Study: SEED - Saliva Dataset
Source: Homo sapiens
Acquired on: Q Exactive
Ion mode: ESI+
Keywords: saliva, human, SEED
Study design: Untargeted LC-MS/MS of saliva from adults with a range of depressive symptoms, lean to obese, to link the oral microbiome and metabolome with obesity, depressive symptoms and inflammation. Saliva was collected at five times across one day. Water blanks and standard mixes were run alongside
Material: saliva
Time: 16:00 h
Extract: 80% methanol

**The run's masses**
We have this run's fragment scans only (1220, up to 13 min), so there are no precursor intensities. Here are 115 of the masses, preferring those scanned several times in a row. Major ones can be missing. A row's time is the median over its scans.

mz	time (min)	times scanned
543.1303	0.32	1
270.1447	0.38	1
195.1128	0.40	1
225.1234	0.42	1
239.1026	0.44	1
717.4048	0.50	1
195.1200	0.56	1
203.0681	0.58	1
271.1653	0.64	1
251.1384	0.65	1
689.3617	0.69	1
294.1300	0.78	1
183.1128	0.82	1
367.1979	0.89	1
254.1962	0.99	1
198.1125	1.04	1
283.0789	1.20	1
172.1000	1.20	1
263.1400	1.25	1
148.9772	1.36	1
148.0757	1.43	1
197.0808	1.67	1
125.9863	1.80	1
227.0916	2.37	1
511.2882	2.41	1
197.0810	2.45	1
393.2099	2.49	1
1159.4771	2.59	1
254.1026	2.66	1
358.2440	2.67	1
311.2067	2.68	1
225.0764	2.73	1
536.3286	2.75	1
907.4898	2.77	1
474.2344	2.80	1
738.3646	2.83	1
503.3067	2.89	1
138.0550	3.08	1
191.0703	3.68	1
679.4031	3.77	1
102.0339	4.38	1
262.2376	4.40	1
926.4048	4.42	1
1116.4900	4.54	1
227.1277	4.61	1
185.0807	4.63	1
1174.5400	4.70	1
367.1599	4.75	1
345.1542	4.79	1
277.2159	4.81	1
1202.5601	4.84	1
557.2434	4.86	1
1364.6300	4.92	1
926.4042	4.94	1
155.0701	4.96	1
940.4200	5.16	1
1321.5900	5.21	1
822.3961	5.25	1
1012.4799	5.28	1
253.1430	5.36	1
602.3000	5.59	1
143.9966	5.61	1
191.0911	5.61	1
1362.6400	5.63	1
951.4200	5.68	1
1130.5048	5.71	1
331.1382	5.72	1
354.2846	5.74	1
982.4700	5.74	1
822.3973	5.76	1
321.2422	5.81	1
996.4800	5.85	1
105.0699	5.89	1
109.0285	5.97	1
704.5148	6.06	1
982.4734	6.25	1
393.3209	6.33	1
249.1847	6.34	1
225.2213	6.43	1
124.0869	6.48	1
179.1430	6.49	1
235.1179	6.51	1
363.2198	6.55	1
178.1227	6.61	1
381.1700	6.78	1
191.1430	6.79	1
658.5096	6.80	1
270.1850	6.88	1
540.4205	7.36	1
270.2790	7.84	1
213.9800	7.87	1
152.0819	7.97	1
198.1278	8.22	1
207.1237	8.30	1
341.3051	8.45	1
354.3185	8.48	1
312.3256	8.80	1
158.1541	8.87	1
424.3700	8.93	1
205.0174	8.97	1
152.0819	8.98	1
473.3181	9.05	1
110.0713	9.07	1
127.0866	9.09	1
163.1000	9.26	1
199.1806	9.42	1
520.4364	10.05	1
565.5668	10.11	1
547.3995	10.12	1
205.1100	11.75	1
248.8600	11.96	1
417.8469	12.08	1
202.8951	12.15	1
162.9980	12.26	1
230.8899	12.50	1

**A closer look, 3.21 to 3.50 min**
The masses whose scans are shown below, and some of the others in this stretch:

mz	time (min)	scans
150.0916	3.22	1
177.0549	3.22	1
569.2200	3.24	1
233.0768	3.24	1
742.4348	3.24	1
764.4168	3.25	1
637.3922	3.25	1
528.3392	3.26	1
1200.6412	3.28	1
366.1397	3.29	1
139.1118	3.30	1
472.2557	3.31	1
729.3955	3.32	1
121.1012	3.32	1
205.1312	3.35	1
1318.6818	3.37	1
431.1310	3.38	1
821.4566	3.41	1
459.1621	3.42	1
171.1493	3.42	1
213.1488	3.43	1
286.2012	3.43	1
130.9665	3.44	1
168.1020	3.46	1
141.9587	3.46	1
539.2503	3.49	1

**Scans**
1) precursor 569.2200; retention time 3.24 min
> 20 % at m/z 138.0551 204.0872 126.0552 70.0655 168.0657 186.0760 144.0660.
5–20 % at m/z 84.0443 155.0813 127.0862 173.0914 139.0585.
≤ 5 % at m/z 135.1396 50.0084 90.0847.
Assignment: Ion formula C22H37N2O15+; adduct and structure open. Class: Organooxygen compounds.
Peak assignments:
- m/z 204.0872 C8H14NO5+
- m/z 186.0760 C8H12NO4+
- m/z 173.0914 C7H13N2O3+
- m/z 168.0657 C8H10NO3+
- m/z 155.0813 C7H11N2O2+
- m/z 144.0660 C6H10NO3+
- m/z 138.0551 C7H8NO2+
- m/z 127.0862 C6H11N2O+
- m/z 126.0552 C6H8NO2+
- m/z 84.0443 C4H6NO+
- m/z 70.0655 C4H8N+

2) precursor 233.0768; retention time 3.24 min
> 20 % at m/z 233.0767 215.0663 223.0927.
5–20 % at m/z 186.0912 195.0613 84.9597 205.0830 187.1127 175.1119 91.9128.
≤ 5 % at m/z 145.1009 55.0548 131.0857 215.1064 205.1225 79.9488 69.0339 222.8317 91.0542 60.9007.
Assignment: [M+H]+ of C8H12N2O6, probably kifunensine, O=C1NC2C(O)C(O)C(O)C(CO)N2C1=O.

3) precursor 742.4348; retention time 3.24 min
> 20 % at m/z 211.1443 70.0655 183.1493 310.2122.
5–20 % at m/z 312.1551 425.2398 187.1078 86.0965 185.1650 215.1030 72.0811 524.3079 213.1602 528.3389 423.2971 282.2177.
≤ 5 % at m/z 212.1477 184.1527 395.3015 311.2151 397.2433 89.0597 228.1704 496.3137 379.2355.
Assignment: Ion C34H60N7O11+, likely [M+H]+ of C34H59N7O11; structure open.
Peak assignments:
- m/z 312.1551 C14H22N3O5+
- m/z 310.2122 C16H28N3O3+
- m/z 282.2177 C15H28N3O2+
- m/z 215.1030 C9H15N2O4+
- m/z 213.1602 C11H21N2O2+
- m/z 211.1443 C11H19N2O2+
- m/z 187.1078 C8H15N2O3+
- m/z 185.1650 C10H21N2O+
- m/z 183.1493 C10H19N2O+
- m/z 86.0965 C5H12N+
- m/z 72.0811 C4H10N+
- m/z 70.0655 C4H8N+

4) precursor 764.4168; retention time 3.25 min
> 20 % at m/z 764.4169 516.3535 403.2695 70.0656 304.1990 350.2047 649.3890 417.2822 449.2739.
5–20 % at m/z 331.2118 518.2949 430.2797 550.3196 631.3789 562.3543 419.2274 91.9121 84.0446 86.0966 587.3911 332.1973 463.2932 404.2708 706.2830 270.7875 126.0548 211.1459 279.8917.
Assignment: Comes out with scan 3, and together they fit one molecule, C34H59N7O11, as [M+H]+ there and [M+Na]+ here. That would make the ion C34H59N7NaO11+.
Peak assignments:
- m/z 764.4169 C34H59N7NaO11+ (precursor)
- m/z 649.3890 C30H54N6NaO8+ (loss of C4H5NO3)
- m/z 126.0548 C6H8NO2+
- m/z 86.0966 C5H12N+
- m/z 84.0446 C4H6NO+
- m/z 70.0656 C4H8N+

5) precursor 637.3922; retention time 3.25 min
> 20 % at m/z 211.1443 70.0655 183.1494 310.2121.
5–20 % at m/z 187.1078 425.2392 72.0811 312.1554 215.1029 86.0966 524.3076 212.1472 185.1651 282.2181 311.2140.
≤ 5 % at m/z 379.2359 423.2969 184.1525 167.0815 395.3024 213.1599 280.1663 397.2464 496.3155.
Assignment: Ion C31H53N6O8+, likely [M+H]+ of C31H52N6O8; structure open.
Peak assignments:
- m/z 524.3076 C25H42N5O7+ (loss of C6H11NO)
- m/z 425.2392 C20H33N4O6+
- m/z 312.1554 C14H22N3O5+
- m/z 310.2121 C16H28N3O3+
- m/z 282.2181 C15H28N3O2+
- m/z 215.1029 C9H15N2O4+
- m/z 211.1443 C11H19N2O2+
- m/z 187.1078 C8H15N2O3+
- m/z 185.1651 C10H21N2O+
- m/z 183.1494 C10H19N2O+
- m/z 167.0815 C8H11N2O2+
- m/z 86.0966 C5H12N+
- m/z 72.0811 C4H10N+
- m/z 70.0655 C4H8N+

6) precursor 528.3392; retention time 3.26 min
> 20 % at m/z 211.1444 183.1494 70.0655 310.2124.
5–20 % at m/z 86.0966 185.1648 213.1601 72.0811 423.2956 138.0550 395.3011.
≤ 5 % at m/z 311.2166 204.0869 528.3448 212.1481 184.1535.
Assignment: Ion C25H46N5O7+, likely [M+H]+ of C25H45N5O7; structure open.
Peak assignments:
- m/z 528.3448 C25H46N5O7+ (precursor)
- m/z 423.2956 C22H39N4O4+ (loss of C3H7NO3)
- m/z 310.2124 C16H28N3O3+
- m/z 213.1601 C11H21N2O2+
- m/z 211.1444 C11H19N2O2+
- m/z 185.1648 C10H21N2O+
- m/z 183.1494 C10H19N2O+
- m/z 138.0550 C7H8NO2+
- m/z 86.0966 C5H12N+
- m/z 72.0811 C4H10N+
- m/z 70.0655 C4H8N+

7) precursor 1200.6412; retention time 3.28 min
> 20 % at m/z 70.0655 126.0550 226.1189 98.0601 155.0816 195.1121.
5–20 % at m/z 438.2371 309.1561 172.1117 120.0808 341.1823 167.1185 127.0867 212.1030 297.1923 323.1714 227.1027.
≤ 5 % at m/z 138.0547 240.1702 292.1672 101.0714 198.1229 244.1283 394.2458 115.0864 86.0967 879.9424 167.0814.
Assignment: Tentative composition C59H86N13O14+.
Peak assignments:
- m/z 240.1702 C12H22N3O2+
- m/z 227.1027 C10H15N2O4+
- m/z 226.1189 C10H16N3O3+
- m/z 212.1030 C9H14N3O3+
- m/z 195.1121 C10H15N2O2+
- m/z 172.1117 C12H14N+
- m/z 167.1185 C9H15N2O+
- m/z 155.0816 C7H11N2O2+
- m/z 138.0547 C7H8NO2+
- m/z 127.0867 C6H11N2O+
- m/z 126.0550 C6H8NO2+
- m/z 120.0808 C8H10N+
- m/z 115.0864 C5H11N2O+
- m/z 101.0714 C4H9N2O+
- m/z 98.0601 C5H8NO+
- m/z 70.0655 C4H8N+

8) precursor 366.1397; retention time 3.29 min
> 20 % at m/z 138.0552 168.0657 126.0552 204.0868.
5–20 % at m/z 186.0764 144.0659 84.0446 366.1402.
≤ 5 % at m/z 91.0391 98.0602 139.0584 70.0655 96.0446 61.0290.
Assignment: [M+H-H2O]+ of C14H25NO11; a weak lead is Gal.beta.1-4GlcNAc, CC(=O)NC1C(O)OC(CO)C(OC2OC(CO)C(O)C(O)C2O)C1O or something close to it. Class: Organooxygen compounds.
Peak assignments:
- m/z 366.1402 C14H24NO10+ (precursor)
- m/z 204.0868 C8H14NO5+ (loss of C6H10O5)
- m/z 186.0764 C8H12NO4+ (loss of C6H12O6)
- m/z 168.0657 C8H10NO3+ (loss of C6H14O7)
- m/z 144.0659 C6H10NO3+
- m/z 138.0552 C7H8NO2+
- m/z 126.0552 C6H8NO2+
- m/z 98.0602 C5H8NO+
- m/z 96.0446 C5H6NO+
- m/z 91.0391 C3H7O3+
- m/z 84.0446 C4H6NO+
- m/z 70.0655 C4H8N+

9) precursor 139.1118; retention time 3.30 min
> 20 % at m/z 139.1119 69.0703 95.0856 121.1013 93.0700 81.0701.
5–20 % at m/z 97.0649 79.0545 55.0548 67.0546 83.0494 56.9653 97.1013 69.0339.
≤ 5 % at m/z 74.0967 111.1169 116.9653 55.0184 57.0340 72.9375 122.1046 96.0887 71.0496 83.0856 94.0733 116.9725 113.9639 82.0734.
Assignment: Ion formula C9H15O+; adduct and structure open.
Peak assignments:
- m/z 139.1119 C9H15O+ (precursor)
- m/z 121.1013 C9H13+ (loss of H2O)
- m/z 111.1169 C8H15+ (loss of CO)
- m/z 97.1013 C7H13+ (loss of C2H2O)
- m/z 97.0649 C6H9O+ (loss of C3H6)
- m/z 95.0856 C7H11+ (loss of C2H4O)
- m/z 93.0700 C7H9+ (loss of C2H6O)
- m/z 83.0856 C6H11+ (loss of C3H4O)
- m/z 83.0494 C5H7O+ (loss of C4H8)
- m/z 81.0701 C6H9+ (loss of C3H6O)
- m/z 79.0545 C6H7+ (loss of C3H8O)
- m/z 71.0496 C4H7O+ (loss of C5H8)
- m/z 69.0703 C5H9+ (loss of C4H6O)
- m/z 69.0339 C4H5O+ (loss of C5H10)
- m/z 67.0546 C5H7+ (loss of C4H8O)
- m/z 57.0340 C3H5O+ (loss of C6H10)
- m/z 55.0548 C4H7+ (loss of C5H8O)
- m/z 55.0184 C3H3O+ (loss of C6H12)

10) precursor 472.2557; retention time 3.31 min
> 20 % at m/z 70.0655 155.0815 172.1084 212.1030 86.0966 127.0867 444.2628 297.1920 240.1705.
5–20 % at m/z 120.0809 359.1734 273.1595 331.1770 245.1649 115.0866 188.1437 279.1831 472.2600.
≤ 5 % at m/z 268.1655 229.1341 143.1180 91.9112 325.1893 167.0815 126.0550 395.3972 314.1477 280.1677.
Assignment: Ion C24H34N5O5+, likely [M+H]+ of C24H33N5O5; structure open.
Peak assignments:
- m/z 472.2600 C24H34N5O5+ (precursor)
- m/z 444.2628 C23H34N5O4+ (loss of CO)
- m/z 331.1770 C17H23N4O3+ (loss of C7H11NO2)
- m/z 297.1920 C14H25N4O3+ (loss of C10H9NO2)
- m/z 273.1595 C16H21N2O2+ (loss of C8H13N3O3)
- m/z 268.1655 C13H22N3O3+
- m/z 245.1649 C15H21N2O+
- m/z 240.1705 C12H22N3O2+
- m/z 212.1030 C9H14N3O3+
- m/z 188.1437 C13H18N+
- m/z 172.1084 C7H14N3O2+
- m/z 155.0815 C7H11N2O2+
- m/z 127.0867 C6H11N2O+
- m/z 120.0809 C8H10N+
- m/z 115.0866 C5H11N2O+
- m/z 86.0966 C5H12N+
- m/z 70.0655 C4H8N+
Ranked candidates for C24H33N5O5 [M+H]+:
- 8% CCC(C)C1NC(=O)CNC(=O)C2CCCN2C(=O)CNC(=O)C(Cc2ccccc2)NC1=O (in silico)
- 5% CC(C)CC1NC(=O)CNC(=O)C2CCCN2C(=O)CNC(=O)C(Cc2ccccc2)NC1=O (in silico)
- 87% something else

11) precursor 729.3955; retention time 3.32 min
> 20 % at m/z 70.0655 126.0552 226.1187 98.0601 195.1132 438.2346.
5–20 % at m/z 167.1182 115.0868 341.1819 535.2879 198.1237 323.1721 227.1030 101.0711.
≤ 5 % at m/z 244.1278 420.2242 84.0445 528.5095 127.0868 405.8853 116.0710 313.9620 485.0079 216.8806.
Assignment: Ion C35H53N8O9+, likely [M+H]+ of C35H52N8O9; structure open.
Peak assignments:
- m/z 535.2879 C25H39N6O7+ (loss of C10H14N2O2)
- m/z 438.2346 C20H32N5O6+
- m/z 227.1030 C10H15N2O4+
- m/z 226.1187 C10H16N3O3+
- m/z 198.1237 C9H16N3O2+
- m/z 195.1132 C10H15N2O2+
- m/z 167.1182 C9H15N2O+
- m/z 126.0552 C6H8NO2+
- m/z 115.0868 C5H11N2O+
- m/z 101.0711 C4H9N2O+
- m/z 98.0601 C5H8NO+
- m/z 70.0655 C4H8N+
Ranked candidates for C35H52N8O9 [M+H]+:
- 15% NC(=O)CCC(NC(=O)C1CCCN1C(=O)C1CCCN1C(=O)C1CCCN1C(=O)C1CCCN1C(=O)C1CCCN1)C(=O)N1CCCC1C(=O)O (in silico)
- 85% something else

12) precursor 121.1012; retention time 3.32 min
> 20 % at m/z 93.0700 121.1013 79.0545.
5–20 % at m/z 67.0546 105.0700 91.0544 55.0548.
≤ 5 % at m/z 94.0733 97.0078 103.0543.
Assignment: Ion formula C9H13+; adduct and structure open.
Peak assignments:
- m/z 121.1013 C9H13+ (precursor)
- m/z 105.0700 C8H9+ (loss of CH4)
- m/z 93.0700 C7H9+ (loss of C2H4)
- m/z 91.0544 C7H7+ (loss of C2H6)
- m/z 79.0545 C6H7+ (loss of C3H6)
- m/z 67.0546 C5H7+ (loss of C4H6)
- m/z 55.0548 C4H7+ (loss of C5H6)

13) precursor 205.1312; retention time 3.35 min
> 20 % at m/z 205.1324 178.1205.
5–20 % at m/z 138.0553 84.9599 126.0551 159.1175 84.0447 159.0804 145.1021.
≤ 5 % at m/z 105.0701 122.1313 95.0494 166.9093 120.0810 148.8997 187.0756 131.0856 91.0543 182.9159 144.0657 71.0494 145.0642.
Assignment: Ion formula C10H18N2NaO+; adduct and structure open. A better scan would help confirm this.
Peak assignments:
- m/z 205.1324 C10H18N2NaO+ (precursor)
- m/z 178.1205 C9H17NNaO+ (loss of HCN)
- m/z 105.0701 C8H9+
- m/z 95.0494 C6H7O+ (loss of C4H11N2Na)
- m/z 84.0447 C4H6NO+ (loss of C6H12NNa)

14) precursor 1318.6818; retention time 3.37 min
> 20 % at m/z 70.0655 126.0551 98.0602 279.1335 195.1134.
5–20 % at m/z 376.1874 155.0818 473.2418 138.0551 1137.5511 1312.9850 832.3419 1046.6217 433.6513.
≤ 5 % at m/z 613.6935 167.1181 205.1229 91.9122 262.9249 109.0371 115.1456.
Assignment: Low-mass fragments fit 155.0818 C7H11N2O2+, 138.0551 C7H8NO2+, 126.0551 C6H8NO2+, 98.0602 C5H8NO+, 70.0655 C4H8N+. Often a marker: 70.0655 (proline immonium); isomers are possible.

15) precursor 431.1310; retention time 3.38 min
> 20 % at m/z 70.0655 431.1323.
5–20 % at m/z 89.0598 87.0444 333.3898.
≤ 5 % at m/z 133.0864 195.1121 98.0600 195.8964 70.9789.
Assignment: Low-mass fragments fit 89.0598 C4H9O2+, 87.0444 C4H7O2+, 70.0655 C4H8N+. Often a marker: 89.0598 (polyethylene glycol unit), 70.0655 (proline immonium); isomers are possible. Tentative formulas, best first: C17H23N2O11+ 0.23.

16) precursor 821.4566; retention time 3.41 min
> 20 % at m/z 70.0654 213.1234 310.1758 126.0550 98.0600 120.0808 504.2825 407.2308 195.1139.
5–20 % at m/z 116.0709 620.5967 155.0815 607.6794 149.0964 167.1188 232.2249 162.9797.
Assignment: Ion C42H61N8O9+, likely [M+H]+ of C42H60N8O9; structure open.
Peak assignments:
- m/z 504.2825 C25H38N5O6+
- m/z 310.1758 C15H24N3O4+
- m/z 232.2249 C9H26N7+
- m/z 213.1234 C10H17N2O3+
- m/z 195.1139 C10H15N2O2+
- m/z 167.1188 C9H15N2O+
- m/z 155.0815 C7H11N2O2+
- m/z 149.0964 C10H13O+
- m/z 126.0550 C6H8NO2+
- m/z 120.0808 C8H10N+
- m/z 116.0709 C5H10NO2+
- m/z 98.0600 C5H8NO+
- m/z 70.0654 C4H8N+

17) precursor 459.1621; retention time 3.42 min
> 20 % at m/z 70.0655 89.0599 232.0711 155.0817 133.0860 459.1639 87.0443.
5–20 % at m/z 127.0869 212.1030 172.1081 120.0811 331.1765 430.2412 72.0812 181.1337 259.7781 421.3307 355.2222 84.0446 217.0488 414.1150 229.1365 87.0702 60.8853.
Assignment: Low-mass fragments fit 172.1081 C7H14N3O2+, 155.0817 C7H11N2O2+, 133.0860 C6H13O3+, 127.0869 C6H11N2O+, 120.0811 C8H10N+, 89.0599 C4H9O2+, 87.0443 C4H7O2+, 84.0446 C4H6NO+, 72.0812 C4H10N+, 70.0655 C4H8N+. Often a marker: 133.0860 (polyethylene glycol unit), 89.0599 (polyethylene glycol unit), 70.0655 (proline immonium); isomers are possible. Tentative formulas, best first: C20H23N6O7+ 0.20.

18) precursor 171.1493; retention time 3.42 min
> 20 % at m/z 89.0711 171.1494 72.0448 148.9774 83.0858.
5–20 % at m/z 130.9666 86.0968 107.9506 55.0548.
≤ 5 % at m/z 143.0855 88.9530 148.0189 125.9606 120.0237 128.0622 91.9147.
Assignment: Ion C9H19N2O+, likely [M+H]+ of C9H18N2O; structure open.
Peak assignments:
- m/z 171.1494 C9H19N2O+ (precursor)
- m/z 89.0711 C3H9N2O+ (loss of C6H10)
- m/z 86.0968 C5H12N+ (loss of C4H7NO)
- m/z 83.0858 C6H11+ (loss of C3H8N2O)
- m/z 72.0448 C3H6NO+ (loss of C6H13N)
- m/z 55.0548 C4H7+ (loss of C5H12N2O)
Ranked candidates for C9H18N2O [M+H]+:
- 49% 3-Cyclohexyl-1,1-dimethylurea, CN(C)C(=O)NC1CCCCC1
- 51% something else

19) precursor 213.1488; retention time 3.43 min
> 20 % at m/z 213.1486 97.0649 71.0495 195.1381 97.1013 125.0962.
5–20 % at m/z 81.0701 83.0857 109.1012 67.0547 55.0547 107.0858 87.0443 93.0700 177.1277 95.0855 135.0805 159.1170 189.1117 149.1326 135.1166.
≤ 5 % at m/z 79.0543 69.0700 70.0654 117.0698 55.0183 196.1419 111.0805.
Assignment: Level 3: related to the [M+H-H2O]+ ion of 12-Hydroxy lauric acid, O=C(O)CCCCCCCCCCCO, with +O -H2 (+13.9793 Da). (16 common, 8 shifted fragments) Ion formula C12H21O3+. The link is tentative.
Peak assignments:
- m/z 213.1486 C12H21O3+ (precursor)
- m/z 195.1381 C12H19O2+ (loss of H2O)
- m/z 177.1277 C12H17O+ (loss of 2 H2O)
- m/z 135.1166 C10H15+ (loss of C2H6O3)
- m/z 135.0805 C9H11O+
- m/z 125.0962 C8H13O+ (loss of C4H8O2)
- m/z 111.0805 C7H11O+ (loss of C5H10O2)
- m/z 109.1012 C8H13+ (loss of C4H8O3)
- m/z 107.0858 C8H11+ (loss of C4H10O3)
- m/z 97.1013 C7H13+ (loss of C5H8O3)
- m/z 97.0649 C6H9O+ (loss of C6H12O2)
- m/z 95.0855 C7H11+ (loss of C5H10O3)
- m/z 93.0700 C7H9+ (loss of C5H12O3)
- m/z 87.0443 C4H7O2+ (loss of C8H14O)
- m/z 83.0857 C6H11+ (loss of C6H10O3)
- m/z 81.0701 C6H9+ (loss of C6H12O3)
- m/z 79.0543 C6H7+ (loss of C6H14O3)
- m/z 71.0495 C4H7O+ (loss of C8H14O2)
- m/z 69.0700 C5H9+ (loss of C7H12O3)
- m/z 67.0547 C5H7+ (loss of C7H14O3)
- m/z 55.0547 C4H7+ (loss of C8H14O3)
- m/z 55.0183 C3H3O+ (loss of C9H18O2)

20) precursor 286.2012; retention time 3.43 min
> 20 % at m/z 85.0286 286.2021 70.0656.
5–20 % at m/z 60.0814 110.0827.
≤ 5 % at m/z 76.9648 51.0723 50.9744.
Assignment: Ion formula C15H28NO4+; adduct and structure open.
Peak assignments:
- m/z 286.2021 C15H28NO4+ (precursor)
- m/z 85.0286 C4H5O2+
- m/z 70.0656 C4H8N+
- m/z 60.0814 C3H10N+

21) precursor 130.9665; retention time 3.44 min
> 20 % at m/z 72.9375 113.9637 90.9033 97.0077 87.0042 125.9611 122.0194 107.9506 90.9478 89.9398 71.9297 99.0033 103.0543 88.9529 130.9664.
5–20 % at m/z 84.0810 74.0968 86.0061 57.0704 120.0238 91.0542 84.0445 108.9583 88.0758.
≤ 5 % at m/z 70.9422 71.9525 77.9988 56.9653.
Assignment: Reads as iron adduct ion (FeC2H5NO2+).

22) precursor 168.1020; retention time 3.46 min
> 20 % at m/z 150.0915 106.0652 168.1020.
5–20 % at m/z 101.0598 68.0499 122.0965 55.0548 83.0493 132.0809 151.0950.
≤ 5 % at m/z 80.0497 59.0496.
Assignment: Ion C9H14NO2+, likely [M+H]+ of C9H13NO2; structure open.
Peak assignments:
- m/z 168.1020 C9H14NO2+ (precursor)
- m/z 150.0915 C9H12NO+ (loss of H2O)
- m/z 132.0809 C9H10N+ (loss of 2 H2O)
- m/z 122.0965 C8H12N+ (loss of CH2O2)
- m/z 106.0652 C7H8N+ (loss of C2H6O2)
- m/z 101.0598 C5H9O2+ (loss of C4H5N)
- m/z 83.0493 C5H7O+ (loss of C4H7NO)
- m/z 68.0499 C4H6N+ (loss of C5H8O2)
- m/z 55.0548 C4H7+ (loss of C5H7NO2)
Ranked candidates for C9H13NO2 [M+H]+:
- 45% 5-pyrrol-1-ylpentanoic acid, O=C(O)CCCCn1cccc1
- 7% 3-methyl-4-(1H-pyrrol-2-yl)butanoic acid, CC(CC(=O)O)Cc1ccc[nH]1
- 5% 3-methyl-4-(1H-pyrrol-3-yl)butanoic acid, CC(CC(=O)O)Cc1cc[nH]c1
- 4% 3-methyl-4-pyrrol-1-ylbutanoic acid, CC(CC(=O)O)Cn1cccc1
- 39% something else

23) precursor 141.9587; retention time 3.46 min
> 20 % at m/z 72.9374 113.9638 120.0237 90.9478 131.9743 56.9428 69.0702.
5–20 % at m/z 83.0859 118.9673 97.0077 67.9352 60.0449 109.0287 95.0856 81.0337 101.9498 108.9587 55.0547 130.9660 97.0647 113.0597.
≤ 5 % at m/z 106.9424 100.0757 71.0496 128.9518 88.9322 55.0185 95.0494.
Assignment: Reads as inorganic or metal-containing ion.

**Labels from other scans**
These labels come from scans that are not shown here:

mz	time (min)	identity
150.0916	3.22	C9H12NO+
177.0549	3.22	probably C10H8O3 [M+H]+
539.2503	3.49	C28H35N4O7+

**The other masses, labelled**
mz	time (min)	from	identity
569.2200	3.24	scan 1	C22H37N2O15+
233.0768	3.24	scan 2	likely kifunensine, C8H12N2O6 [M+H]+
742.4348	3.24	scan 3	probably C34H59N7O11 [M+H]+
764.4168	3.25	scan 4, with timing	probably [M+Na]+ of the molecule that gives 742.4348 (C34H59N7O11)
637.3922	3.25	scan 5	probably C31H52N6O8 [M+H]+
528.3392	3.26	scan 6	probably C25H45N5O7 [M+H]+
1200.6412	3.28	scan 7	tentatively C59H86N13O14+
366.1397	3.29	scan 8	tentatively Gal.beta.1-4GlcNAc or an isomer, C14H25NO11 [M+H-H2O]+
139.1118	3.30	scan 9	C9H15O+
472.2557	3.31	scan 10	probably C24H33N5O5 [M+H]+
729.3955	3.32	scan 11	probably C35H52N8O9 [M+H]+
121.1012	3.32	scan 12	C9H13+
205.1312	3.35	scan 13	probably C10H18N2NaO+
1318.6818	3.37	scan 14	unknown
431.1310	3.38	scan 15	unknown
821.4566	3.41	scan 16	probably C42H60N8O9 [M+H]+
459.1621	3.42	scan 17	unknown
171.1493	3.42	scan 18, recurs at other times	probably C9H18N2O [M+H]+ (perhaps background, or a peak's tail)
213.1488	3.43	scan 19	C12H21O3+
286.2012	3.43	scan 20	C15H28NO4+
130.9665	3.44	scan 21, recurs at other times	probably an iron adduct ion (perhaps background, or a peak's tail)
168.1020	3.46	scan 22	probably C9H13NO2 [M+H]+
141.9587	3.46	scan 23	probably an inorganic or metal-containing ion

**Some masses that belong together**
- At 3.24 min, 2 masses probably come from one molecule, C34H59N7O11: 742.4348 [M+H]+ and 764.4168 [M+Na]+.